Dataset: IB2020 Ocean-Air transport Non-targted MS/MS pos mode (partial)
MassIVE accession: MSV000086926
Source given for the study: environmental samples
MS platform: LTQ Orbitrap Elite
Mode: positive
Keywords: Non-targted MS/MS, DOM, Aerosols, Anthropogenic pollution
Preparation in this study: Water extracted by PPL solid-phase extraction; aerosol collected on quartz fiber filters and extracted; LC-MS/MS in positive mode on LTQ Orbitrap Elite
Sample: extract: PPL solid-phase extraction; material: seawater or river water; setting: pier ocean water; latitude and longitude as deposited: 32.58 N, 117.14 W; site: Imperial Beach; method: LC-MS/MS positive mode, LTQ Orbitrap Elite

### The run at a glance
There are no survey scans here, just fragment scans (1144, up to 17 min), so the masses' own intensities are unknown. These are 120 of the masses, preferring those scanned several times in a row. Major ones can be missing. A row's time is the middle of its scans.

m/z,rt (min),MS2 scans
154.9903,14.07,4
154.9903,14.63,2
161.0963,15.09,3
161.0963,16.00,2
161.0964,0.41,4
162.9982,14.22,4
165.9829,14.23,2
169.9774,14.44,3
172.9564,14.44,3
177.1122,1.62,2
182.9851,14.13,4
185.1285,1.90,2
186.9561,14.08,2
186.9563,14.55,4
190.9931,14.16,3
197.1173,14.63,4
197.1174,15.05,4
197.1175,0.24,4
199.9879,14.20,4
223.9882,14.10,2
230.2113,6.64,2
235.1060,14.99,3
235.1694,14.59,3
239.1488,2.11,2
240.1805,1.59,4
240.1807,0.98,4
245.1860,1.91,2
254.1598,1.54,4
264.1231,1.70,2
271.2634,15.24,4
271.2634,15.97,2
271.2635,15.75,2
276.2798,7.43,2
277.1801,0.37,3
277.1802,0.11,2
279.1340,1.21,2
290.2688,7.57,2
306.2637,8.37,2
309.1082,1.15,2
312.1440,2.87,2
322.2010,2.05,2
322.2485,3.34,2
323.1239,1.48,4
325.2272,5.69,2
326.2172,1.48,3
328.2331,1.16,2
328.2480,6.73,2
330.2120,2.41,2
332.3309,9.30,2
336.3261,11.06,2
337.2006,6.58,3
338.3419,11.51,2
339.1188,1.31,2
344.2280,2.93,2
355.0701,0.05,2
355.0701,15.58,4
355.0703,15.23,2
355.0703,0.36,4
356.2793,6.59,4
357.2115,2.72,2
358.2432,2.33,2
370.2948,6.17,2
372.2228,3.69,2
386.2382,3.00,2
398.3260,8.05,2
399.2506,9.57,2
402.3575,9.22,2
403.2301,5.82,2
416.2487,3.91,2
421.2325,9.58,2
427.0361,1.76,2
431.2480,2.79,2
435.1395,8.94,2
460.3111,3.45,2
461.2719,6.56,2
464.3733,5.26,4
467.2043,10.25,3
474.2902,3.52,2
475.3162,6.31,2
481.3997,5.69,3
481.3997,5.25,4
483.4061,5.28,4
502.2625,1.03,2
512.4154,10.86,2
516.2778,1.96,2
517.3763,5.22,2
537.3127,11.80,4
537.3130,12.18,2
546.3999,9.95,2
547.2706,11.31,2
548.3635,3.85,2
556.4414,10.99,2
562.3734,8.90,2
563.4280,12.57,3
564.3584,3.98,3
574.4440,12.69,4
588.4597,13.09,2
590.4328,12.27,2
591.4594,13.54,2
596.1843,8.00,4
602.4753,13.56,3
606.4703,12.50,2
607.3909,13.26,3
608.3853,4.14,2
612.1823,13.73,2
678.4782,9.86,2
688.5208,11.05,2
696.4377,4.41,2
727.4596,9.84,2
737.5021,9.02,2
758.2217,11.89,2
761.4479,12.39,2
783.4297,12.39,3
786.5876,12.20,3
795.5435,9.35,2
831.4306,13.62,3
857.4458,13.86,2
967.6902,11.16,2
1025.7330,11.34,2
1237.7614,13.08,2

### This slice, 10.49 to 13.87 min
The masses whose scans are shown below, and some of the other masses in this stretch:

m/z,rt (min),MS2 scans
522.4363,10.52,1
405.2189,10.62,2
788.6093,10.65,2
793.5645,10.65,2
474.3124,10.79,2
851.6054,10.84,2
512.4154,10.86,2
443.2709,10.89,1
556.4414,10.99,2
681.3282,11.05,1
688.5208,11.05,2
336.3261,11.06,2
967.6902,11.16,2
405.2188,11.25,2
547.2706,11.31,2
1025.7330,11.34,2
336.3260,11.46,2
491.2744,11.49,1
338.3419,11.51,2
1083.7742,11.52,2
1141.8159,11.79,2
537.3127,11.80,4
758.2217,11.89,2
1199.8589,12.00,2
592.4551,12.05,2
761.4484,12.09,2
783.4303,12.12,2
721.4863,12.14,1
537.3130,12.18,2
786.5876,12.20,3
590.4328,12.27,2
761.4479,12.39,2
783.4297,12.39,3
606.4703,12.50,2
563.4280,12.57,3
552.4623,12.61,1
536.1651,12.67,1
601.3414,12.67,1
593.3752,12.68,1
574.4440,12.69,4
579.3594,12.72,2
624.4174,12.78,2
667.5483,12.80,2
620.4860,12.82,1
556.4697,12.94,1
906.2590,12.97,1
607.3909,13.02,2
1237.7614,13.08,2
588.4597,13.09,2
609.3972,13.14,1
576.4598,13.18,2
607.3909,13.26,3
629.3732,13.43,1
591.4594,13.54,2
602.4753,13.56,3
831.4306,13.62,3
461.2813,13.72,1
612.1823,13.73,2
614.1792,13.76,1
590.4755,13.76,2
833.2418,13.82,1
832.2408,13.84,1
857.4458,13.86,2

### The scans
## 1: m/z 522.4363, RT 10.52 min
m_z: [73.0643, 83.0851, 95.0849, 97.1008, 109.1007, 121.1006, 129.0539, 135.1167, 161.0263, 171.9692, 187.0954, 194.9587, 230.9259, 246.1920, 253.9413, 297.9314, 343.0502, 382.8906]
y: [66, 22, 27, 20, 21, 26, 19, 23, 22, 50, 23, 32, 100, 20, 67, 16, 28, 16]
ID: Best ion formula, uncertain: C28H60NO7+. Another ion of the same compound would help confirm this.

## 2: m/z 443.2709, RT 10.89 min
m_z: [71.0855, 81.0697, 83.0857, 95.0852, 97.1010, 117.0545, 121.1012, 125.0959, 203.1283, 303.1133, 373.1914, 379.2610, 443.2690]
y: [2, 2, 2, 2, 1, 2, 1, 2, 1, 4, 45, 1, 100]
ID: Best ion formula, uncertain: C27H40O3P+.
Chance of each structure for C27H39O3P [M+H]+:
  10% CCC(C)(C)c1cc2c(c(C(C)(C)CC)c1)OP(=O)(O)c1cc(C(C)(C)CC)ccc1-2
  90% something else

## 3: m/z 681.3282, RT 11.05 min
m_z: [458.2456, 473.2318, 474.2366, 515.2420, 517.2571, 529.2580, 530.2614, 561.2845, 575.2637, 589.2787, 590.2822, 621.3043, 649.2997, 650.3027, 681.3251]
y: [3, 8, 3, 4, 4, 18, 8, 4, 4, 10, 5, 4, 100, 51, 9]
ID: Losses from the precursor: CH4O to 649.2997. Ion C39H45N4O7+, likely [M+H]+ of C39H44N4O7; structure open. Class: Tetrapyrroles and derivatives. This scan alone may not settle the call.

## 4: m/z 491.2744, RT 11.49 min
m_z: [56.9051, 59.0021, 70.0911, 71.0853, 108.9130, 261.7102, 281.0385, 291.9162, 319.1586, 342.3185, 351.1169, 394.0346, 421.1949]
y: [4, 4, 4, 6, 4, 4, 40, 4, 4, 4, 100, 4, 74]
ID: Ranked ion formulas (unconfirmed): C22H45NaO8P+, score 0.61; C26H39N2O7+, score 0.20. The first would be C22H45O8P as [M+Na]+. Assuming C22H45NaO8P+: peaks explained: 421.1949 C17H35NaO8P+, 351.1169 C12H25NaO8P+, 281.0385 C7H15NaO8P+, 71.0853 C5H11+.

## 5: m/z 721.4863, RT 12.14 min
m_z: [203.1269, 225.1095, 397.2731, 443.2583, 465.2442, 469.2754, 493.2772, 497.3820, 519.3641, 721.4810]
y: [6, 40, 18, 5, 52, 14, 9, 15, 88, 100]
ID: Ion C39H70NaO10+, likely [M+Na]+ of C39H70O10; structure open. Class: Glycerolipids.
Chance of each structure for C39H70O10 [M+Na]+:
  16% CCCCCCCCCCCCCCCC(=O)OCC(COC(=O)CCCCCCCC(=O)OC)OC(=O)CCCCCCCC(=O)OC (in silico)
  5% CCCCCCCCCCCCCCCC(=O)OC(COC(=O)CCCCCCCC(=O)OC)COC(=O)CCCCCCCC(=O)OC (in silico)
  79% something else

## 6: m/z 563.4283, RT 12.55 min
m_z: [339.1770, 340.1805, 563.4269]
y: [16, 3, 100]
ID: Best ion formula, uncertain: C32H60NaO6+.

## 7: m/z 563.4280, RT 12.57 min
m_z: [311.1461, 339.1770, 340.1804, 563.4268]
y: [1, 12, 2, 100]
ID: Best ion formula, uncertain: C32H60NaO6+. Class: Fatty Acyls.
Chance of each structure for C32H60O6 [M+Na]+:
  35% tris(2-ethylhexyl) pentane-1,3,5-tricarboxylate, CCCCC(CC)COC(=O)CCC(CCC(=O)OCC(CC)CCCC)C(=O)OCC(CC)CCCC
  65% something else

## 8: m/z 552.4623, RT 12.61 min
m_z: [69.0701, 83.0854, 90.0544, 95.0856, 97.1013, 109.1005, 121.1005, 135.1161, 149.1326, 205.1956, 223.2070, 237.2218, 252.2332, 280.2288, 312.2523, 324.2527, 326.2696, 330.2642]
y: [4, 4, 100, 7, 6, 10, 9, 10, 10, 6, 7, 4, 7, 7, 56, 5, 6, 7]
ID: Peaks explained: 312.2523 C18H34NO3+, 135.1161 C10H15+, 109.1005 C8H13+, 90.0544 C3H8NO2+. Ion C33H62NO5+, likely [M+H]+ of C33H61NO5; structure open. Class: Carboxylic acids and derivatives.
Chance of each structure for C33H61NO5 [M+H]+:
  15% COC(=O)CNC(=O)CC(CCCCCCCCCC(C)C)OC(=O)CCC=CCCCCCCCC(C)C (in silico)
  85% something else

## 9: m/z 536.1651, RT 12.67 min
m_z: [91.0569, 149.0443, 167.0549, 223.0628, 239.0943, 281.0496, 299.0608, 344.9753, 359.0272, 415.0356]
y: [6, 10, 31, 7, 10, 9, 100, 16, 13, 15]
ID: Likely siloxane background ion.

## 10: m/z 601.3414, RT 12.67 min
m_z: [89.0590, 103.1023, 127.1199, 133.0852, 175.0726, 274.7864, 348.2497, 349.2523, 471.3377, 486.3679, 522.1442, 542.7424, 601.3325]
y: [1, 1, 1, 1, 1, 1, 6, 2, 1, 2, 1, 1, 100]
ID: Low-mass fragments fit 133.0852 C6H13O3+, 89.0590 C4H9O2+.

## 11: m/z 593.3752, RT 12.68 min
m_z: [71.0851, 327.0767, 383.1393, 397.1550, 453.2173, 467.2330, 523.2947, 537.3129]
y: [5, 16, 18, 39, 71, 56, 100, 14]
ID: Low-mass fragments fit 71.0851 C5H11+. Ranked ion formulas (unconfirmed): C27H53N4O10+, score 0.14.

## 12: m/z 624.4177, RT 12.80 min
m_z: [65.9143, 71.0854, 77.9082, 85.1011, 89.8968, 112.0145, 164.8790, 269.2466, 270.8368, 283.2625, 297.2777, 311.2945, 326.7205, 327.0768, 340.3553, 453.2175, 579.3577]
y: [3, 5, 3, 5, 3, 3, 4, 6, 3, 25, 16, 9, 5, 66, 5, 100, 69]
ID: Losses from the precursor: C2H7N to 579.3577. Low-mass fragments fit 85.1011 C6H13+, 71.0854 C5H11+. Ranked ion formulas (unconfirmed): C38H59NO4P+, score 0.12.

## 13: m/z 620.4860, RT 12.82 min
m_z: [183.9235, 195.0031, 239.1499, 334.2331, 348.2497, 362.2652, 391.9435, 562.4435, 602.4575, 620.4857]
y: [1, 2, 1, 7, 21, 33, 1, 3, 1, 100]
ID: Ranked ion formulas (unconfirmed): C35H67NNaO6+, score 0.08.

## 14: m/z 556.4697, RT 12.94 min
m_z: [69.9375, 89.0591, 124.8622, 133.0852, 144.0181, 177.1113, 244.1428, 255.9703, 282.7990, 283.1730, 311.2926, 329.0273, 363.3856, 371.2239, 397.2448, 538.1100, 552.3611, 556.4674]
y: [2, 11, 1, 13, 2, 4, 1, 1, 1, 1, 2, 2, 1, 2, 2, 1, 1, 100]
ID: Low-mass fragments fit 133.0852 C6H13O3+, 89.0591 C4H9O2+.

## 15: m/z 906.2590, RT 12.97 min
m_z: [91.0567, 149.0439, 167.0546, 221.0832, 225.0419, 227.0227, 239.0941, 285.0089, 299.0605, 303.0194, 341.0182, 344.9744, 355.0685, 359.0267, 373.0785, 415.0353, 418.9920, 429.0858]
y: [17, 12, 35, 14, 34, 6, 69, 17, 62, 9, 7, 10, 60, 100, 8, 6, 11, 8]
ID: Likely siloxane background ion.

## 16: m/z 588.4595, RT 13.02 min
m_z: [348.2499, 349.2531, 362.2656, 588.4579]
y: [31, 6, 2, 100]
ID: Ion C34H63NNaO5+, likely [M+Na]+ of C34H63NO5; structure open. Class: Carboxylic acids and derivatives.

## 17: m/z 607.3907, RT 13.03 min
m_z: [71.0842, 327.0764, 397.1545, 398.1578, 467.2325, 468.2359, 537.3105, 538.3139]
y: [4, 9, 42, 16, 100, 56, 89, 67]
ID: Ion C38H56O4P+, likely [M+H]+ of C38H55O4P; structure open. Class: Organic phosphoric acids and derivatives.
Chance of each structure for C38H55O4P [M+H]+:
  10% CCC(C)(C)c1ccc(OP(=O)(Oc2ccccc2)Oc2ccc(C(C)(C)CC)cc2C(C)(C)CC)c(C(C)(C)CC)c1 (in silico)
  6% CCC(C)(C)c1ccc(OP(=O)(Oc2ccc(C(C)(C)CC)cc2)Oc2ccc(C(C)(C)CC)cc2C(C)(C)CC)cc1 (in silico)
  84% something else

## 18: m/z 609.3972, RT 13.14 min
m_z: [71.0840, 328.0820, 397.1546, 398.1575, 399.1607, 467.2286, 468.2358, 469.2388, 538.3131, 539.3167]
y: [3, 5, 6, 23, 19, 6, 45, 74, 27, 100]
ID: Best ion formula, uncertain: C38H56O4P+. The selected precursor is its M+2 isotope peak.

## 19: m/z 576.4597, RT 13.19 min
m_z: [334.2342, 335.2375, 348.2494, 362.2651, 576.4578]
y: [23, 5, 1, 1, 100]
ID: Fragments: 348.2494 C19H35NNaO3+, 334.2342 C18H33NNaO3+. Ion C33H63NNaO5+, likely [M+Na]+ of C33H63NO5; structure open. Class: Carboxylic acids and derivatives.
Chance of each structure for C33H63NO5 [M+Na]+:
  29% Topostin B-553, CCCCCCCCCCCCCC(CC(=O)NCC(=O)O)OC(=O)CCCCCCCCCCCC(C)C
  26% NAGly 15:0/16:0, CCCCCCCCCCCCCCC(=O)OC(CCCCCCCC)CCCCCCC(=O)NCC(=O)O
  8% CC(C)CCCCCCCCCCCC(=O)OC(CCCCCCCCCCC(C)C)CC(=O)NCC(=O)O
  5% CC(C)CCCCCCCCCCCC(CC(=O)NCC(=O)O)OC(=O)CCCCCCCCCCC(C)C
  32% something else

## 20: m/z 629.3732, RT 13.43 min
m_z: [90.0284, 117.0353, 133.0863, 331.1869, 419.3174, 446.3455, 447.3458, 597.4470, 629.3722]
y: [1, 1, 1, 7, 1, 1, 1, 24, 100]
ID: The ion is C38H55NaO4P+. Another ion of the same compound would help confirm this.

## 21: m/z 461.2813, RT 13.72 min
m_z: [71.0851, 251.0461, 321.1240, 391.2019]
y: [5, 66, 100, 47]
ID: Ion C27H42O4P+, likely [M+H]+ of C27H41O4P; structure open.

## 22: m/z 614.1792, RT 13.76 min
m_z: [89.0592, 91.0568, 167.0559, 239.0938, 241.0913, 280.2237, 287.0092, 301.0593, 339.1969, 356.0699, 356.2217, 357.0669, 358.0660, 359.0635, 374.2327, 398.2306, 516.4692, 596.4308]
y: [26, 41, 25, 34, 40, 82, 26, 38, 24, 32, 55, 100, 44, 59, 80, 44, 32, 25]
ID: Low-mass fragments fit 167.0559 C6H7N4O2+, 89.0592 C4H9O2+.

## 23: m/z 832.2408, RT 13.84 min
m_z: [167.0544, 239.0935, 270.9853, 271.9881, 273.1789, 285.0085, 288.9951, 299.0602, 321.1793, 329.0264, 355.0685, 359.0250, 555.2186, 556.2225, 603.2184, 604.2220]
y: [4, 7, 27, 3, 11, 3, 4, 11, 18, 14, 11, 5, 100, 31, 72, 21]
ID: Likely siloxane background ion. This scan alone may not settle the call.

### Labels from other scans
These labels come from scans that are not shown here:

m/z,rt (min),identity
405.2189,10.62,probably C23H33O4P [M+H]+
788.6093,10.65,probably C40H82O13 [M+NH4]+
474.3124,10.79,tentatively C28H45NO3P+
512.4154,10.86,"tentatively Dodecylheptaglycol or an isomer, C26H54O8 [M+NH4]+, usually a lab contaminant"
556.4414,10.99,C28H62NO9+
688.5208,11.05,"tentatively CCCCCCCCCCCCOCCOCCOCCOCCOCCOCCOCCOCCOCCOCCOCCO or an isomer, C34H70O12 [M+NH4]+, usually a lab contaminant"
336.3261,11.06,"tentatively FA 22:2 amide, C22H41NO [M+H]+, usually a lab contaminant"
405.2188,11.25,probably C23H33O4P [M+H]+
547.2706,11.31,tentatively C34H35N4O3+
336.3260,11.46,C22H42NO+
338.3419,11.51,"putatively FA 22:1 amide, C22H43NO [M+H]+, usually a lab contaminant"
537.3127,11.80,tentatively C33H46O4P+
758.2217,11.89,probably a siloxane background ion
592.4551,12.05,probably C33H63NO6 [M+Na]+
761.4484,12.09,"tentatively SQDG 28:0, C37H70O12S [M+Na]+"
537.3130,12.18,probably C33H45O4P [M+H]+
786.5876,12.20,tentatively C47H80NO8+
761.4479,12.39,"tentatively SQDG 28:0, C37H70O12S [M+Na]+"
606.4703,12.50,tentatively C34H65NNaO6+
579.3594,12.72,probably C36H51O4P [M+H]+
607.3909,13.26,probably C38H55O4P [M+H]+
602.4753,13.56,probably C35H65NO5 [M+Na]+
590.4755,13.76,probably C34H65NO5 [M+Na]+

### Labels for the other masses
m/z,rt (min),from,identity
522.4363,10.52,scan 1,tentatively C28H60NO7+
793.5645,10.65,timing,probably [M+Na]+ of the molecule that gives 788.6093 (C40H82O13)
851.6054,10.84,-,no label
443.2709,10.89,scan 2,tentatively C27H40O3P+
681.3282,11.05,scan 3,probably C39H44N4O7 [M+H]+
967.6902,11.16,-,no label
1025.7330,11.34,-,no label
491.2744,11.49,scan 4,no label
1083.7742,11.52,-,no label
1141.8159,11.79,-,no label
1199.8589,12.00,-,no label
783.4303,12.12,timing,probably [M+2Na-H]+ of the molecule that gives 761.4484 (tentatively SQDG 28:0)
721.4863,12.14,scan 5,probably C39H70O10 [M+Na]+
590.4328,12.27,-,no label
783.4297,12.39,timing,probably [M+2Na-H]+ of the molecule that gives 761.4479 (tentatively SQDG 28:0)
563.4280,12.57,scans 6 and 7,tentatively C32H60NaO6+
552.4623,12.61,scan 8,probably C33H61NO5 [M+H]+
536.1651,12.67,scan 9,probably a siloxane background ion
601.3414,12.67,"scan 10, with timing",probably [M+Na]+ of the molecule that gives 579.3594 (C36H51O4P)
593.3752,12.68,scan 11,no label
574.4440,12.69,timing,probably [M+Na]+ of the molecule that gives 552.4623 (C33H61NO5)
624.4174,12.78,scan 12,no label
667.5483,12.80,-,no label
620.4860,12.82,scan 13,no label
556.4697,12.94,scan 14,no label
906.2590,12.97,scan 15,probably a siloxane background ion
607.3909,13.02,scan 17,probably C38H55O4P [M+H]+
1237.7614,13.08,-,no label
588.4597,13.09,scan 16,probably C34H63NO5 [M+Na]+
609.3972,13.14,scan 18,perhaps an isotope peak of C38H56O4P+
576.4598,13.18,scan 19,probably C33H63NO5 [M+Na]+
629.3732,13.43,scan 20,probably C38H55NaO4P+
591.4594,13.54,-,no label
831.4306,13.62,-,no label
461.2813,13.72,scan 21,probably C27H41O4P [M+H]+
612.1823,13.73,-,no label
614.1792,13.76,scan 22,no label
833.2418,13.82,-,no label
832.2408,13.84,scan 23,probably a siloxane background ion
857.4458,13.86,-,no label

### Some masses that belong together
- At 10.65 min, 2 masses probably come from one molecule, C40H82O13: 788.6093 [M+NH4]+ and 793.5645 [M+Na]+.
- At 12.09 min, 2 masses probably come from one molecule, tentatively SQDG 28:0 (C37H70O12S): 761.4484 [M+Na]+ and 783.4303 [M+2Na-H]+.
- At 12.39 min, 2 masses probably come from one molecule, tentatively SQDG 28:0 (C37H70O12S): 761.4479 [M+Na]+ and 783.4297 [M+2Na-H]+.
- At 12.61 min, 2 masses probably come from one molecule, C33H61NO5: 552.4623 [M+H]+ and 574.4440 [M+Na]+.
- At 12.72 min, 2 masses probably come from one molecule, C36H51O4P: 579.3594 [M+H]+ and 601.3414 [M+Na]+.